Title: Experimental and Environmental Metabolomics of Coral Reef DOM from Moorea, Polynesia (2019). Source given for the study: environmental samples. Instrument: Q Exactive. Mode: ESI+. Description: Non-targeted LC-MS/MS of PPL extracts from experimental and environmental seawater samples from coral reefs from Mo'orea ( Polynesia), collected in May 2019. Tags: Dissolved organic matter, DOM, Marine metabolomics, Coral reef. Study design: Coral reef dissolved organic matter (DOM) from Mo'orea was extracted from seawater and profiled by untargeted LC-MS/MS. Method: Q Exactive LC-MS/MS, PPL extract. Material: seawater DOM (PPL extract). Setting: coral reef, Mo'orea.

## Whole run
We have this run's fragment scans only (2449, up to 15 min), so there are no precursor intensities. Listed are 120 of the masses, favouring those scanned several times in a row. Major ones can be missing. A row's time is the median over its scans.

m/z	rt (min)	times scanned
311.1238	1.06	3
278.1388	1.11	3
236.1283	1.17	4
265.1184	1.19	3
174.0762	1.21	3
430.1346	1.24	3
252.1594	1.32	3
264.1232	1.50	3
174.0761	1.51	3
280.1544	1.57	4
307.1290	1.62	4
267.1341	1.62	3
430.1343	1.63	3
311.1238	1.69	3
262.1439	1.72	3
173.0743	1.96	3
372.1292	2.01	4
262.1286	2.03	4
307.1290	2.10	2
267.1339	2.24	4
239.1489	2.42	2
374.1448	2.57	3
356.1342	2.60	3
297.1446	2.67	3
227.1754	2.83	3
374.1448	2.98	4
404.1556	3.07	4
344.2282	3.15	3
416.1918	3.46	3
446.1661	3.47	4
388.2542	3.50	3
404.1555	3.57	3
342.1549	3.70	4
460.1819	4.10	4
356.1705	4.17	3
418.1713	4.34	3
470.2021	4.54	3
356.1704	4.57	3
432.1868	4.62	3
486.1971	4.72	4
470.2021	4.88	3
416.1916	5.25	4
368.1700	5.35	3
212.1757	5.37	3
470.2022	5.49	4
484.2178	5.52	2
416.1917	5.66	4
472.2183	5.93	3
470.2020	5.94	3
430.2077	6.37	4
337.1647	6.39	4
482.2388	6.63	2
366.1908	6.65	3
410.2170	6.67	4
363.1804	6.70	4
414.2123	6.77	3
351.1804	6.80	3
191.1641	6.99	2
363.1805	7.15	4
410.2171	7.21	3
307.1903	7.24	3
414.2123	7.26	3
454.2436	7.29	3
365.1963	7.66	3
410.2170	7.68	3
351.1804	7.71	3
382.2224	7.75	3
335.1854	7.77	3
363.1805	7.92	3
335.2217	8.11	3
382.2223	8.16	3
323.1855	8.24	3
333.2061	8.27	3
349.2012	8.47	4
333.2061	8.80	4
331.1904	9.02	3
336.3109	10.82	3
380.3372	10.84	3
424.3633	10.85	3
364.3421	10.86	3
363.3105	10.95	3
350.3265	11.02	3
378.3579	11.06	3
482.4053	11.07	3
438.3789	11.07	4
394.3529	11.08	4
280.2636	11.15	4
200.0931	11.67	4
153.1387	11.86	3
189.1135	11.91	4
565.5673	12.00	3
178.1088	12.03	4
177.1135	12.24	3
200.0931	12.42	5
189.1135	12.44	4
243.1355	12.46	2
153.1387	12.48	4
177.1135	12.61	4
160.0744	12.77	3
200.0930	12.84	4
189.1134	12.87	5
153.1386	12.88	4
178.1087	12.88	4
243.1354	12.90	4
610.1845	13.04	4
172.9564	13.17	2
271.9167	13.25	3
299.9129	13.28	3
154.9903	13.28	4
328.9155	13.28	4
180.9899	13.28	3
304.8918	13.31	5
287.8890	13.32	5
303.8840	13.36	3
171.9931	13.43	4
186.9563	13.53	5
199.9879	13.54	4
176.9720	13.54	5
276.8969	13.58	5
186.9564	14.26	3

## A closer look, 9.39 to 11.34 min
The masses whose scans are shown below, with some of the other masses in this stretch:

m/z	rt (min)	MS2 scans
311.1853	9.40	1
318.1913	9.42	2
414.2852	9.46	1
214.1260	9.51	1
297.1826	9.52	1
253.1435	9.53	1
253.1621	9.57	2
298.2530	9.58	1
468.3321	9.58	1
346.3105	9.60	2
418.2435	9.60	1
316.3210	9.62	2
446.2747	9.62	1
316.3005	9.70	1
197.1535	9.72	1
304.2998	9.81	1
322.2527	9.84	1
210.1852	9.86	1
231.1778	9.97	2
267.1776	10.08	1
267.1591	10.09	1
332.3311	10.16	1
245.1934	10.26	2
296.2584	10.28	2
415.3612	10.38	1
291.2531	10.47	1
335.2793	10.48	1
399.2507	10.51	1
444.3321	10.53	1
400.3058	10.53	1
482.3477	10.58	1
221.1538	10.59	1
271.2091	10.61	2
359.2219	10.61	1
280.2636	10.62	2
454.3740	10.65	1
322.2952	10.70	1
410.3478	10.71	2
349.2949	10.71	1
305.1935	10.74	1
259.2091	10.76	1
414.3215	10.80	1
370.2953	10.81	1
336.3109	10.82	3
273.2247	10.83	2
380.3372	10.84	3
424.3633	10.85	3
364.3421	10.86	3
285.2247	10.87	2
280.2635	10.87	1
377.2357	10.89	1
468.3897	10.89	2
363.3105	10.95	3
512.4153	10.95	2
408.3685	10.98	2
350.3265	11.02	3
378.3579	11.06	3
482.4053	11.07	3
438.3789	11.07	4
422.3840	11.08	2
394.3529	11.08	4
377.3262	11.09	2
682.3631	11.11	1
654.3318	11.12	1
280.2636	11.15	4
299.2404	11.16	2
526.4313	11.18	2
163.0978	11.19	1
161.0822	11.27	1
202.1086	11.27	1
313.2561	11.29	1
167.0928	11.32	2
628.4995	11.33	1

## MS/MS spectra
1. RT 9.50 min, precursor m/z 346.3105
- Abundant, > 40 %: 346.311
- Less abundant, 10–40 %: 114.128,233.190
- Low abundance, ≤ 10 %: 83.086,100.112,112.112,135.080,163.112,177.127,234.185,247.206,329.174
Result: Likely formula C23H39NO ([M+H]+, ion C23H40NO+).
Peak assignments:
  m/z 100.112 C6H14N+
  m/z 114.128 C7H16N+
  m/z 135.080 C9H11O+
  m/z 163.112 C11H15O+
  m/z 233.190 C16H25O+
  m/z 234.185 C15H24NO+
  m/z 247.206 C17H27O+ loss of C6H13N
  m/z 346.311 precursor

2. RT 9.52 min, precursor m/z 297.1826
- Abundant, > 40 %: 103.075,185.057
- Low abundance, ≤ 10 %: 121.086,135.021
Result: Small ions: 103.075 C5H11O2+. Candidate ion formulas, none certain: C13H30O5P+ 0.35.

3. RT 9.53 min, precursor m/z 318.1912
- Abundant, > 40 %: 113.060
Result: Likely formula C15H24O6 ([M+NH4]+, ion C15H28NO6+). A better scan would help confirm this.
Peak assignments:
  m/z 113.060 C6H9O2+

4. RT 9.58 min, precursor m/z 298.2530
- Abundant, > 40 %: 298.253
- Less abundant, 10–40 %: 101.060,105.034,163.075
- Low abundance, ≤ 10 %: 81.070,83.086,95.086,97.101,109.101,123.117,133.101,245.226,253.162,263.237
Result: Ion formula probably C21H32N+. Possibly formed in the source.

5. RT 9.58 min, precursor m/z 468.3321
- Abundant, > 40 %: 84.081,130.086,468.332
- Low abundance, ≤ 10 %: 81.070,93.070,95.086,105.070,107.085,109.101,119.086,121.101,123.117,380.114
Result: Ion formula probably C26H46NO6+.
Peak assignments:
  m/z 81.070 C6H9+
  m/z 84.081 C5H10N+
  m/z 95.086 C7H11+
  m/z 109.101 C8H13+
  m/z 130.086 C6H12NO2+
  m/z 468.332 precursor

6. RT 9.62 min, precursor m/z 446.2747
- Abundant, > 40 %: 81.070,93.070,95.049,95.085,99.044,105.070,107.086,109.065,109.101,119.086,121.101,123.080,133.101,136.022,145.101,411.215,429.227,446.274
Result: Likely formula C22H36O8 ([M+NH4]+, ion C22H40NO8+).
Peak assignments:
  m/z 81.070 C6H9+
  m/z 93.070 C7H9+
  m/z 95.049 C6H7O+
  m/z 95.085 C7H11+
  m/z 99.044 C5H7O2+
  m/z 105.070 C8H9+
  m/z 107.086 C8H11+
  m/z 109.065 C7H9O+
  m/z 109.101 C8H13+
  m/z 119.086 C9H11+
  m/z 121.101 C9H13+
  m/z 123.080 C8H11O+
  m/z 133.101 C10H13+
  m/z 145.101 C11H13+
  m/z 446.274 precursor

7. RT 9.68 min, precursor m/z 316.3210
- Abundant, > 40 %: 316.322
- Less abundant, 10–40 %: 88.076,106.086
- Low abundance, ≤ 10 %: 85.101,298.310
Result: Composition C19H42NO2+; not identified further.
Peak assignments:
  m/z 85.101 C6H13+
  m/z 298.310 C19H40NO+ loss of H2O
  m/z 316.322 precursor

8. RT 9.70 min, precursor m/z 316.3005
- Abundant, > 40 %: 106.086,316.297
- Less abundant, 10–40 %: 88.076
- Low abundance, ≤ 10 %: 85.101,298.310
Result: Small ions: 106.086 C4H12NO2+, 88.076 C4H10NO+, 85.101 C6H13+.

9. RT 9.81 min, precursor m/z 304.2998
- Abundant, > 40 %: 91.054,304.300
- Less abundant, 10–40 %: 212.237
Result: Benzododecinium, CCCCCCCCCCCC[N+](C)(C)Cc1ccccc1 or a close isomer (C21H38N, [M]+). Class: Benzene and substituted derivatives.
Peak assignments:
  m/z 91.054 C7H7+
  m/z 212.237 C14H30N+ loss of C7H8
  m/z 304.300 precursor

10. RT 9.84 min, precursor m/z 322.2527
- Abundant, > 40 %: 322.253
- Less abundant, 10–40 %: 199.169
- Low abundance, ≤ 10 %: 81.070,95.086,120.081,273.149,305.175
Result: Small ions: 120.081 C8H10N+, 95.086 C7H11+, 81.070 C6H9+.

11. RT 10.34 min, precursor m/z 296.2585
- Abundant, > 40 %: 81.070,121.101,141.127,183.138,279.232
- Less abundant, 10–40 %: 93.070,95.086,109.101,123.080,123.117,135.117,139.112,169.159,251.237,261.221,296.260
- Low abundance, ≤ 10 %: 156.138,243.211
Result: Composition C18H34NO2+; not identified further.
Peak assignments:
  m/z 81.070 C6H9+
  m/z 93.070 C7H9+
  m/z 95.086 C7H11+
  m/z 109.101 C8H13+
  m/z 121.101 C9H13+
  m/z 123.080 C8H11O+
  m/z 123.117 C9H15+
  m/z 135.117 C10H15+
  m/z 139.112 C9H15O+
  m/z 141.127 C9H17O+
  m/z 156.138 C9H18NO+
  m/z 169.159 C11H21O+
  m/z 183.138 C11H19O2+
  m/z 243.211 C18H27+ loss of 2 H2O + NH3
  m/z 251.237 C17H31O+ loss of CH3NO
  m/z 261.221 C18H29O+ loss of H2O + NH3
  m/z 279.232 C18H31O2+ loss of NH3
  m/z 296.260 precursor

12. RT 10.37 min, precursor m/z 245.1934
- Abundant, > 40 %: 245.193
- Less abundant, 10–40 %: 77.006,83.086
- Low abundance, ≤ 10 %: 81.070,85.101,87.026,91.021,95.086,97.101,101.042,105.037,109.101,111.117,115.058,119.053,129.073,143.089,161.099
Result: Likely formula C14H28OS ([M+H]+, ion C14H29OS+).
Peak assignments:
  m/z 77.006 C2H5OS+
  m/z 81.070 C6H9+
  m/z 83.086 C6H11+
  m/z 85.101 C6H13+
  m/z 87.026 C4H7S+
  m/z 91.021 C3H7OS+
  m/z 95.086 C7H11+
  m/z 97.101 C7H13+
  m/z 101.042 C5H9S+
  m/z 105.037 C4H9OS+
  m/z 109.101 C8H13+
  m/z 111.117 C8H15+
  m/z 115.058 C6H11S+
  m/z 119.053 C5H11OS+
  m/z 129.073 C7H13S+
  m/z 143.089 C8H15S+
  m/z 161.099 C8H17OS+ loss of C6H12
  m/z 245.193 precursor

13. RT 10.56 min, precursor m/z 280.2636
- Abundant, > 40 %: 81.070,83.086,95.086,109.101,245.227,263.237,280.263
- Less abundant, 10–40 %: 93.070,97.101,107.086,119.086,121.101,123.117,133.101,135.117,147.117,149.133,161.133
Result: Composition C18H34NO+; not identified further. Class: Fatty Acyls.
Peak assignments:
  m/z 81.070 C6H9+
  m/z 83.086 C6H11+
  m/z 93.070 C7H9+
  m/z 95.086 C7H11+
  m/z 97.101 C7H13+
  m/z 107.086 C8H11+
  m/z 109.101 C8H13+
  m/z 119.086 C9H11+
  m/z 121.101 C9H13+
  m/z 123.117 C9H15+
  m/z 133.101 C10H13+
  m/z 135.117 C10H15+
  m/z 147.117 C11H15+
  m/z 149.133 C11H17+
  m/z 245.227 C18H29+ loss of H2O + NH3
  m/z 263.237 C18H31O+ loss of NH3
  m/z 280.263 precursor

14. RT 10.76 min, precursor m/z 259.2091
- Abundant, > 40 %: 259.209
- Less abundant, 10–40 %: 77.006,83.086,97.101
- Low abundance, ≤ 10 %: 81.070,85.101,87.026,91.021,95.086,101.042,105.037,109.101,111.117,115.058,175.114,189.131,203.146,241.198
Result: Composition C15H31OS+; not identified further.
Peak assignments:
  m/z 77.006 C2H5OS+
  m/z 81.070 C6H9+
  m/z 83.086 C6H11+
  m/z 85.101 C6H13+
  m/z 87.026 C4H7S+
  m/z 91.021 C3H7OS+
  m/z 95.086 C7H11+
  m/z 97.101 C7H13+
  m/z 101.042 C5H9S+
  m/z 105.037 C4H9OS+
  m/z 109.101 C8H13+
  m/z 111.117 C8H15+
  m/z 115.058 C6H11S+
  m/z 175.114 C9H19OS+ loss of C6H12
  m/z 189.131 C10H21OS+ loss of C5H10
  m/z 203.146 C11H23OS+ loss of C4H8
  m/z 241.198 C15H29S+ loss of H2O
  m/z 259.209 precursor

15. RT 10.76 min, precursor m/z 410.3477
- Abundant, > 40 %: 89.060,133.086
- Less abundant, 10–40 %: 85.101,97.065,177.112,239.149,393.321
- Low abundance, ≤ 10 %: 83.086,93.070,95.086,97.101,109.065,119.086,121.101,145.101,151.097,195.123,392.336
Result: Likely formula C21H44O6 ([M+NH4]+, ion C21H48NO6+). Class: Organooxygen compounds.
Candidates for C21H44O6 [M+NH4]+, with the chance of each:
  2-[2-[2-[2-(2-undecoxyethoxy)ethoxy]ethoxy]ethoxy]ethanol, CCCCCCCCCCCOCCOCCOCCOCCOCCO: 0.22
  CCCCCCCCCC(C)OCCOCCOCCOCCOCCO: 0.13
  something else: 0.65
Peak assignments:
  m/z 85.101 C6H13+
  m/z 93.070 C7H9+
  m/z 95.086 C7H11+
  m/z 97.065 C6H9O+
  m/z 97.101 C7H13+
  m/z 121.101 C9H13+
  m/z 151.097 C6H15O4+
  m/z 195.123 C8H19O5+
  m/z 239.149 C10H23O6+
  m/z 393.321 C21H45O6+ loss of NH3

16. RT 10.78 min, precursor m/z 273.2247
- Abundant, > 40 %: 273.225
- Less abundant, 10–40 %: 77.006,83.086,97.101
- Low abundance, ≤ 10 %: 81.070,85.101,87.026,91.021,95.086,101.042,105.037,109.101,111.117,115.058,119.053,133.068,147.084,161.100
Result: Likely formula C16H32OS ([M+H]+, ion C16H33OS+).
Peak assignments:
  m/z 77.006 C2H5OS+
  m/z 81.070 C6H9+
  m/z 83.086 C6H11+
  m/z 85.101 C6H13+
  m/z 87.026 C4H7S+
  m/z 91.021 C3H7OS+
  m/z 95.086 C7H11+
  m/z 97.101 C7H13+
  m/z 101.042 C5H9S+
  m/z 105.037 C4H9OS+
  m/z 109.101 C8H13+
  m/z 111.117 C8H15+
  m/z 115.058 C6H11S+
  m/z 119.053 C5H11OS+
  m/z 133.068 C6H13OS+
  m/z 147.084 C7H15OS+
  m/z 161.100 C8H17OS+
  m/z 273.225 precursor

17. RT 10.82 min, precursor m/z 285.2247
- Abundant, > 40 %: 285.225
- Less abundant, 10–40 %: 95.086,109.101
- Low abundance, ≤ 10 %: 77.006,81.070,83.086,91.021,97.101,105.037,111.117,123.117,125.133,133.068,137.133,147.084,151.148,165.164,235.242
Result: Likely formula C17H32OS ([M+H]+, ion C17H33OS+).
Peak assignments:
  m/z 77.006 C2H5OS+
  m/z 81.070 C6H9+
  m/z 83.086 C6H11+
  m/z 91.021 C3H7OS+
  m/z 95.086 C7H11+
  m/z 97.101 C7H13+
  m/z 105.037 C4H9OS+
  m/z 109.101 C8H13+
  m/z 111.117 C8H15+
  m/z 123.117 C9H15+
  m/z 125.133 C9H17+
  m/z 133.068 C6H13OS+
  m/z 137.133 C10H17+
  m/z 147.084 C7H15OS+
  m/z 151.148 C11H19+
  m/z 165.164 C12H21+
  m/z 235.242 C17H31+ loss of H2OS
  m/z 285.225 precursor

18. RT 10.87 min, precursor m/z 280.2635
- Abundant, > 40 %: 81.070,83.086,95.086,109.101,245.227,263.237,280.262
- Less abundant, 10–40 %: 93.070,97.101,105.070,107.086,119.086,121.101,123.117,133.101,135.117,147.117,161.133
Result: Composition C18H34NO+; not identified further.
Peak assignments:
  m/z 81.070 C6H9+
  m/z 83.086 C6H11+
  m/z 93.070 C7H9+
  m/z 95.086 C7H11+
  m/z 97.101 C7H13+
  m/z 105.070 C8H9+
  m/z 107.086 C8H11+
  m/z 109.101 C8H13+
  m/z 119.086 C9H11+
  m/z 121.101 C9H13+
  m/z 123.117 C9H15+
  m/z 133.101 C10H13+
  m/z 135.117 C10H15+
  m/z 147.117 C11H15+
  m/z 245.227 C18H29+ loss of H2O + NH3
  m/z 263.237 C18H31O+ loss of NH3
  m/z 280.262 precursor

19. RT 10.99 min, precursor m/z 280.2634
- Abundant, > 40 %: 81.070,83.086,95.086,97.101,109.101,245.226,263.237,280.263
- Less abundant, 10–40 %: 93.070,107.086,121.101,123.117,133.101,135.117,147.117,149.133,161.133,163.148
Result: Composition C18H34NO+; not identified further.
Peak assignments:
  m/z 81.070 C6H9+
  m/z 83.086 C6H11+
  m/z 93.070 C7H9+
  m/z 95.086 C7H11+
  m/z 97.101 C7H13+
  m/z 107.086 C8H11+
  m/z 109.101 C8H13+
  m/z 121.101 C9H13+
  m/z 123.117 C9H15+
  m/z 133.101 C10H13+
  m/z 135.117 C10H15+
  m/z 147.117 C11H15+
  m/z 149.133 C11H17+
  m/z 163.148 C12H19+
  m/z 245.226 C18H29+ loss of H2O + NH3
  m/z 263.237 C18H31O+ loss of NH3
  m/z 280.263 precursor

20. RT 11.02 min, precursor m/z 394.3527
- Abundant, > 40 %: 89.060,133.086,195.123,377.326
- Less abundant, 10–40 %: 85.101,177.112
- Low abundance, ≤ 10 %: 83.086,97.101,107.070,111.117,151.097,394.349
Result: Likely formula C21H44O5 ([M+NH4]+, ion C21H48NO5+). Class: Organooxygen compounds.
Candidates for C21H44O5 [M+NH4]+, with the chance of each:
  2-[2-[2-(2-tridecoxyethoxy)ethoxy]ethoxy]ethanol, CCCCCCCCCCCCCOCCOCCOCCOCCO: 0.13
  2-[2-[2-(2-tridecan-7-yloxyethoxy)ethoxy]ethoxy]ethanol, CCCCCCC(CCCCCC)OCCOCCOCCOCCO: 0.06
  CCCCCCCCCCCC(C)OCCOCCOCCOCCO (in silico): 0.04
  something else: 0.77
Peak assignments:
  m/z 85.101 C6H13+
  m/z 107.070 C4H11O3+
  m/z 151.097 C6H15O4+
  m/z 195.123 C8H19O5+
  m/z 377.326 C21H45O5+ loss of NH3
  m/z 394.349 precursor

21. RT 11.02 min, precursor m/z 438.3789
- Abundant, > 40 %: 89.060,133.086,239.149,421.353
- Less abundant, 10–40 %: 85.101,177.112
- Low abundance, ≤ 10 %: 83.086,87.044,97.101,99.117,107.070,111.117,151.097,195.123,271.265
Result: Likely formula C23H48O6 ([M+NH4]+, ion C23H52NO6+).
Peak assignments:
  m/z 85.101 C6H13+
  m/z 151.097 C6H15O4+
  m/z 195.123 C8H19O5+
  m/z 239.149 C10H23O6+
  m/z 421.353 C23H49O6+ loss of NH3

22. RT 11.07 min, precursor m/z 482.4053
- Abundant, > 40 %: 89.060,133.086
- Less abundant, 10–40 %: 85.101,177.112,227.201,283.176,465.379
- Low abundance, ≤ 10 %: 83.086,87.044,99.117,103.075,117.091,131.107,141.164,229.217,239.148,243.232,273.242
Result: Likely formula C25H52O7 ([M+NH4]+, ion C25H56NO7+). Class: Organooxygen compounds.
Peak assignments:
  m/z 85.101 C6H13+
  m/z 87.044 C4H7O2+
  m/z 117.091 C6H13O2+
  m/z 227.201 C14H27O2+
  m/z 229.217 C14H29O2+
  m/z 243.232 C15H31O2+
  m/z 283.176 C12H27O7+
  m/z 465.379 C25H53O7+ loss of NH3

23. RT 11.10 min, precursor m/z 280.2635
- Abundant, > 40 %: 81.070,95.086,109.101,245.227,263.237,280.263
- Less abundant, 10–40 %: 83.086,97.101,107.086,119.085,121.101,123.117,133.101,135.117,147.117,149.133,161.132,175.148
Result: Composition C18H34NO+; not identified further.
Peak assignments:
  m/z 81.070 C6H9+
  m/z 83.086 C6H11+
  m/z 95.086 C7H11+
  m/z 97.101 C7H13+
  m/z 107.086 C8H11+
  m/z 109.101 C8H13+
  m/z 119.085 C9H11+
  m/z 121.101 C9H13+
  m/z 123.117 C9H15+
  m/z 133.101 C10H13+
  m/z 135.117 C10H15+
  m/z 147.117 C11H15+
  m/z 149.133 C11H17+
  m/z 245.227 C18H29+ loss of H2O + NH3
  m/z 263.237 C18H31O+ loss of NH3
  m/z 280.263 precursor

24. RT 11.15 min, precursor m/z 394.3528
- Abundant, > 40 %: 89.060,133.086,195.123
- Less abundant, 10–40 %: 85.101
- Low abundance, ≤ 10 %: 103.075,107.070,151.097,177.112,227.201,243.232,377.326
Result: Likely formula C21H44O5 ([M+NH4]+, ion C21H48NO5+). Class: Organooxygen compounds.
Candidates for C21H44O5 [M+NH4]+, with the chance of each:
  2-[2-[2-(2-tridecoxyethoxy)ethoxy]ethoxy]ethanol, CCCCCCCCCCCCCOCCOCCOCCOCCO: 0.13
  2-[2-[2-(2-tridecan-7-yloxyethoxy)ethoxy]ethoxy]ethanol, CCCCCCC(CCCCCC)OCCOCCOCCOCCO: 0.06
  CCCCCCCCCCCC(C)OCCOCCOCCOCCO (in silico): 0.04
  something else: 0.77
Peak assignments:
  m/z 85.101 C6H13+
  m/z 107.070 C4H11O3+
  m/z 151.097 C6H15O4+
  m/z 195.123 C8H19O5+
  m/z 377.326 C21H45O5+ loss of NH3

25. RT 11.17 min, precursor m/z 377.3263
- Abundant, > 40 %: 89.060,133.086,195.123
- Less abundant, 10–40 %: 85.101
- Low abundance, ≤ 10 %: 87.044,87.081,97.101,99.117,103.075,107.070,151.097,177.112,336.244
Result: Appears at about the same time as scan 20, and the two masses fit one molecule, C21H44O5, as [M+NH4]+ there and [M+H]+ here. The ion is then C21H45O5+.
Peak assignments:
  m/z 85.101 C6H13+
  m/z 87.044 C4H7O2+
  m/z 107.070 C4H11O3+
  m/z 151.097 C6H15O4+
  m/z 195.123 C8H19O5+

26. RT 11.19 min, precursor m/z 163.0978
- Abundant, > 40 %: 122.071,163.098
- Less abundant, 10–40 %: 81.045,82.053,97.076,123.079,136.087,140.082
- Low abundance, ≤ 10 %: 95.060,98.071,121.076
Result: Composition C8H11N4+; not identified further.
Peak assignments:
  m/z 81.045 C4H5N2+ loss of C4H6N2
  m/z 95.060 C5H7N2+ loss of C3H4N2
  m/z 97.076 C5H9N2+ loss of C3H2N2
  m/z 122.071 C6H8N3+ loss of C2H3N
  m/z 123.079 C6H9N3+•
  m/z 136.087 C7H10N3+ loss of HCN
  m/z 163.098 precursor

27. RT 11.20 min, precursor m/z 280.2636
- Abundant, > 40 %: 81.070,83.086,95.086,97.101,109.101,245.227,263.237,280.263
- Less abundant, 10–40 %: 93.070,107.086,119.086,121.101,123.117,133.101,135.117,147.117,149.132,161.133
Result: Composition C18H34NO+; not identified further.
Peak assignments:
  m/z 81.070 C6H9+
  m/z 83.086 C6H11+
  m/z 93.070 C7H9+
  m/z 95.086 C7H11+
  m/z 97.101 C7H13+
  m/z 107.086 C8H11+
  m/z 109.101 C8H13+
  m/z 119.086 C9H11+
  m/z 121.101 C9H13+
  m/z 123.117 C9H15+
  m/z 133.101 C10H13+
  m/z 135.117 C10H15+
  m/z 147.117 C11H15+
  m/z 149.132 C11H17+
  m/z 245.227 C18H29+ loss of H2O + NH3
  m/z 263.237 C18H31O+ loss of NH3
  m/z 280.263 precursor

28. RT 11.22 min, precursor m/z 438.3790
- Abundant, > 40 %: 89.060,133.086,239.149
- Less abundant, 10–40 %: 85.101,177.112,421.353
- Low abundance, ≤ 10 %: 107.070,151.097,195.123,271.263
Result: Likely formula C23H48O6 ([M+NH4]+, ion C23H52NO6+).
Peak assignments:
  m/z 85.101 C6H13+
  m/z 151.097 C6H15O4+
  m/z 195.123 C8H19O5+
  m/z 239.149 C10H23O6+
  m/z 421.353 C23H49O6+ loss of NH3

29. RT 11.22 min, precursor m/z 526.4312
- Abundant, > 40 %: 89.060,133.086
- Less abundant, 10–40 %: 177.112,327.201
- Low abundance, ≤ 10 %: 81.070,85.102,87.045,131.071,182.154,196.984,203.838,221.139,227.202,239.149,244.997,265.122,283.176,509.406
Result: Likely formula C27H56O8 ([M+NH4]+, ion C27H60NO8+). Class: Organooxygen compounds.
Candidates for C27H56O8 [M+NH4]+, with the chance of each:
  CCCCCCCCCCCCCOCCOCCOCCOCCOCCOCCOCCO: 0.19
  CCCCCCCCCCCC(C)OCCOCCOCCOCCOCCOCCOCCO (in silico): 0.10
  something else: 0.71
Peak assignments:
  m/z 85.102 C6H13+
  m/z 87.045 C4H7O2+
  m/z 283.176 C12H27O7+
  m/z 327.201 C14H31O8+
  m/z 509.406 C27H57O8+ loss of NH3

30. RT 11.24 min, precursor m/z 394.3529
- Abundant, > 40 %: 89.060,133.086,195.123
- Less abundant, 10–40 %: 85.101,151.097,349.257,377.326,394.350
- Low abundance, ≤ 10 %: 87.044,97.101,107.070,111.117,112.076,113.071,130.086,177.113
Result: Likely formula C21H44O5 ([M+NH4]+, ion C21H48NO5+). Class: Organooxygen compounds.
Candidates for C21H44O5 [M+NH4]+, with the chance of each:
  2-[2-[2-(2-tridecoxyethoxy)ethoxy]ethoxy]ethanol, CCCCCCCCCCCCCOCCOCCOCCOCCO: 0.13
  2-[2-[2-(2-tridecan-7-yloxyethoxy)ethoxy]ethoxy]ethanol, CCCCCCC(CCCCCC)OCCOCCOCCOCCO: 0.06
  CCCCCCCCCCCC(C)OCCOCCOCCOCCO (in silico): 0.04
  something else: 0.77
Peak assignments:
  m/z 85.101 C6H13+
  m/z 107.070 C4H11O3+
  m/z 151.097 C6H15O4+
  m/z 195.123 C8H19O5+
  m/z 377.326 C21H45O5+ loss of NH3
  m/z 394.350 precursor

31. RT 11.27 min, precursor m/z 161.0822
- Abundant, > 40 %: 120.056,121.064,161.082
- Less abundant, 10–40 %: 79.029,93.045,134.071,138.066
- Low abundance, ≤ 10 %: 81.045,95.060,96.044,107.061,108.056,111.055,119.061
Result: Composition C8H9N4+; not identified further.
Peak assignments:
  m/z 79.029 C4H3N2+ loss of C4H6N2
  m/z 93.045 C5H5N2+ loss of C3H4N2
  m/z 95.060 C5H7N2+ loss of C3H2N2
  m/z 107.061 C6H7N2+ loss of C2H2N2
  m/z 119.061 C7H7N2+ loss of CH2N2
  m/z 120.056 C6H6N3+ loss of C2H3N
  m/z 121.064 C6H7N3+•
  m/z 134.071 C7H8N3+ loss of HCN
  m/z 161.082 precursor

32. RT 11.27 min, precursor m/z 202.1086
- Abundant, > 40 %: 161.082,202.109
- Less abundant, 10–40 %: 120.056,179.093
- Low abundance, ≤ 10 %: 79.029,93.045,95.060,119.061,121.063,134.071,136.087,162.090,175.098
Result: Composition C10H12N5+; not identified further.
Peak assignments:
  m/z 79.029 C4H3N2+
  m/z 93.045 C5H5N2+
  m/z 120.056 C6H6N3+ loss of C4H6N2
  m/z 134.071 C7H8N3+ loss of C3H4N2
  m/z 161.082 C8H9N4+ loss of C2H3N
  m/z 175.098 C9H11N4+ loss of HCN
  m/z 202.109 precursor

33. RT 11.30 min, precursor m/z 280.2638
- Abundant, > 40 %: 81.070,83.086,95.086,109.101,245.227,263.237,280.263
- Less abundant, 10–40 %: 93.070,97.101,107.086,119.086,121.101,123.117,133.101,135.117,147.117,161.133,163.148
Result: Composition C18H34NO+; not identified further.
Peak assignments:
  m/z 81.070 C6H9+
  m/z 83.086 C6H11+
  m/z 93.070 C7H9+
  m/z 95.086 C7H11+
  m/z 97.101 C7H13+
  m/z 107.086 C8H11+
  m/z 109.101 C8H13+
  m/z 119.086 C9H11+
  m/z 121.101 C9H13+
  m/z 123.117 C9H15+
  m/z 133.101 C10H13+
  m/z 135.117 C10H15+
  m/z 147.117 C11H15+
  m/z 163.148 C12H19+
  m/z 245.227 C18H29+ loss of H2O + NH3
  m/z 263.237 C18H31O+ loss of NH3
  m/z 280.263 precursor

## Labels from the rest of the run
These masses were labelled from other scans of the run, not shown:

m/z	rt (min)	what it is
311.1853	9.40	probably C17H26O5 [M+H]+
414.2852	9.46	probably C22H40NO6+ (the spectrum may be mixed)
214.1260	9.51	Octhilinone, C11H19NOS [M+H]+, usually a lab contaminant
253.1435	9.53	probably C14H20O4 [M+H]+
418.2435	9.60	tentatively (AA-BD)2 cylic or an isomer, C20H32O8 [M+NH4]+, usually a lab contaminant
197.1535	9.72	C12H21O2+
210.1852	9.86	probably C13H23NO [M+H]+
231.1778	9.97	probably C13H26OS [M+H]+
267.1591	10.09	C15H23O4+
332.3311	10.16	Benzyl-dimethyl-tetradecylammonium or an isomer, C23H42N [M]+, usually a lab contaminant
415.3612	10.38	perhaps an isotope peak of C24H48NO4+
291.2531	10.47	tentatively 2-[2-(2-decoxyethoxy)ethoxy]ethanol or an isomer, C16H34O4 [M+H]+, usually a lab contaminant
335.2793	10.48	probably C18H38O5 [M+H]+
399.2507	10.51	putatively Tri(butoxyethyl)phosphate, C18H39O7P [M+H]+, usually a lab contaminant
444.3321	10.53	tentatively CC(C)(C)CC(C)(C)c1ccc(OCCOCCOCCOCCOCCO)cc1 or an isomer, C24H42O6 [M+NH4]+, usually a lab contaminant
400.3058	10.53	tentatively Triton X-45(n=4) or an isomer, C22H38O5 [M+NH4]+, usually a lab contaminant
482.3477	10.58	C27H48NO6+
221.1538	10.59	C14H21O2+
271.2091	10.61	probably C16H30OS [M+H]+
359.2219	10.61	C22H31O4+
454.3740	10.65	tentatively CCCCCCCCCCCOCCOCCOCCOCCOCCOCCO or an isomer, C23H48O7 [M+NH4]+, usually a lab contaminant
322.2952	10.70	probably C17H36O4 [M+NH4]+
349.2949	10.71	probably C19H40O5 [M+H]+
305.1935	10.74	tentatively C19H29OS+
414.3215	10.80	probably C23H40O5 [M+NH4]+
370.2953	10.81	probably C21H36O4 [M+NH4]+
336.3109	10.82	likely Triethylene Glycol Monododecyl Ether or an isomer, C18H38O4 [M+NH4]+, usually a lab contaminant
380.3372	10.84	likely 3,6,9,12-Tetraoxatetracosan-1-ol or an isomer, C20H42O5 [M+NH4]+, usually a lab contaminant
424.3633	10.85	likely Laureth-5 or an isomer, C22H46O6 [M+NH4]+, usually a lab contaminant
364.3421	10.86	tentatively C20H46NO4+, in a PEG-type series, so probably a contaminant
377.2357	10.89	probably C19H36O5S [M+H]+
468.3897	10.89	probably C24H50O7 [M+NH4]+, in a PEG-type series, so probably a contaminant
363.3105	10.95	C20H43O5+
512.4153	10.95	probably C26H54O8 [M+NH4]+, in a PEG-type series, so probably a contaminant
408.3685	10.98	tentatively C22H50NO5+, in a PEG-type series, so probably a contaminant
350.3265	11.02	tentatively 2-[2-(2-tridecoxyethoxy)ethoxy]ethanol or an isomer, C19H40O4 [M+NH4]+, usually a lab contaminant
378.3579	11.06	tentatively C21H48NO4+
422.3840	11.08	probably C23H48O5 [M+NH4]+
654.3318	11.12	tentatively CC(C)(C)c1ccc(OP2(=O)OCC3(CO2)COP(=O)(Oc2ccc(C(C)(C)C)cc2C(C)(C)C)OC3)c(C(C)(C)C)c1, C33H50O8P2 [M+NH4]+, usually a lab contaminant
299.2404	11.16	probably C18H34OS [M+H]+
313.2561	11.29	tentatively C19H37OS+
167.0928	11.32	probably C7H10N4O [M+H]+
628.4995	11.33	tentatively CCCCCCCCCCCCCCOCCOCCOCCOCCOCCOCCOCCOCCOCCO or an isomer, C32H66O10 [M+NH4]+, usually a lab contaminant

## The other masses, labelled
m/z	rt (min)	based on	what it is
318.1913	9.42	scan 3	probably C15H24O6 [M+NH4]+
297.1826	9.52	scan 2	no label
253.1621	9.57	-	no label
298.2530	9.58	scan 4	tentatively C21H32N+
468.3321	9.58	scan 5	tentatively C26H46NO6+
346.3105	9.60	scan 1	probably C23H39NO [M+H]+
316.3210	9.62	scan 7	C19H42NO2+
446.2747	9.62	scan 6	probably C22H36O8 [M+NH4]+
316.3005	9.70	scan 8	no label
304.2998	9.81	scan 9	Benzododecinium or an isomer, C21H38N [M]+, usually a lab contaminant
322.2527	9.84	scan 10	no label
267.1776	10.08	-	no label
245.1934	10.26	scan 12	probably C14H28OS [M+H]+
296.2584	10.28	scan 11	C18H34NO2+
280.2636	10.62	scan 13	C18H34NO+
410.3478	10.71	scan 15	probably C21H44O6 [M+NH4]+
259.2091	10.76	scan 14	C15H31OS+
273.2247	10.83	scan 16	probably C16H32OS [M+H]+
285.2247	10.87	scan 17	probably C17H32OS [M+H]+
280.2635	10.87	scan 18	C18H34NO+
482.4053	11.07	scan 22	probably C25H52O7 [M+NH4]+, in a PEG-type series, so probably a contaminant
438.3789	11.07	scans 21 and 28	probably C23H48O6 [M+NH4]+, in a PEG-type series, so probably a contaminant
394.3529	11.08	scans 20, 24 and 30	probably C21H44O5 [M+NH4]+, in a PEG-type series, so probably a contaminant
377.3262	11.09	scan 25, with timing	probably [M+H]+ of the molecule that gives 394.3529 (C21H44O5), in a PEG-type series, so probably a contaminant
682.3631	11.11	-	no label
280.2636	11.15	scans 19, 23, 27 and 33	C18H34NO+
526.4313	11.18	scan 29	probably C27H56O8 [M+NH4]+, in a PEG-type series, so probably a contaminant
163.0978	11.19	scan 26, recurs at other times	C8H11N4+ (perhaps background, or a peak's tail)
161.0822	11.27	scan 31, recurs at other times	C8H9N4+ (perhaps background, or a peak's tail)
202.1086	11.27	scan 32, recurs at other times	C10H12N5+ (perhaps background, or a peak's tail)

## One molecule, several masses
- At 11.08 min, 2 masses probably come from one molecule, C21H44O5, in a PEG-type series, so probably a contaminant: 394.3529 [M+NH4]+ and 377.3262 [M+H]+.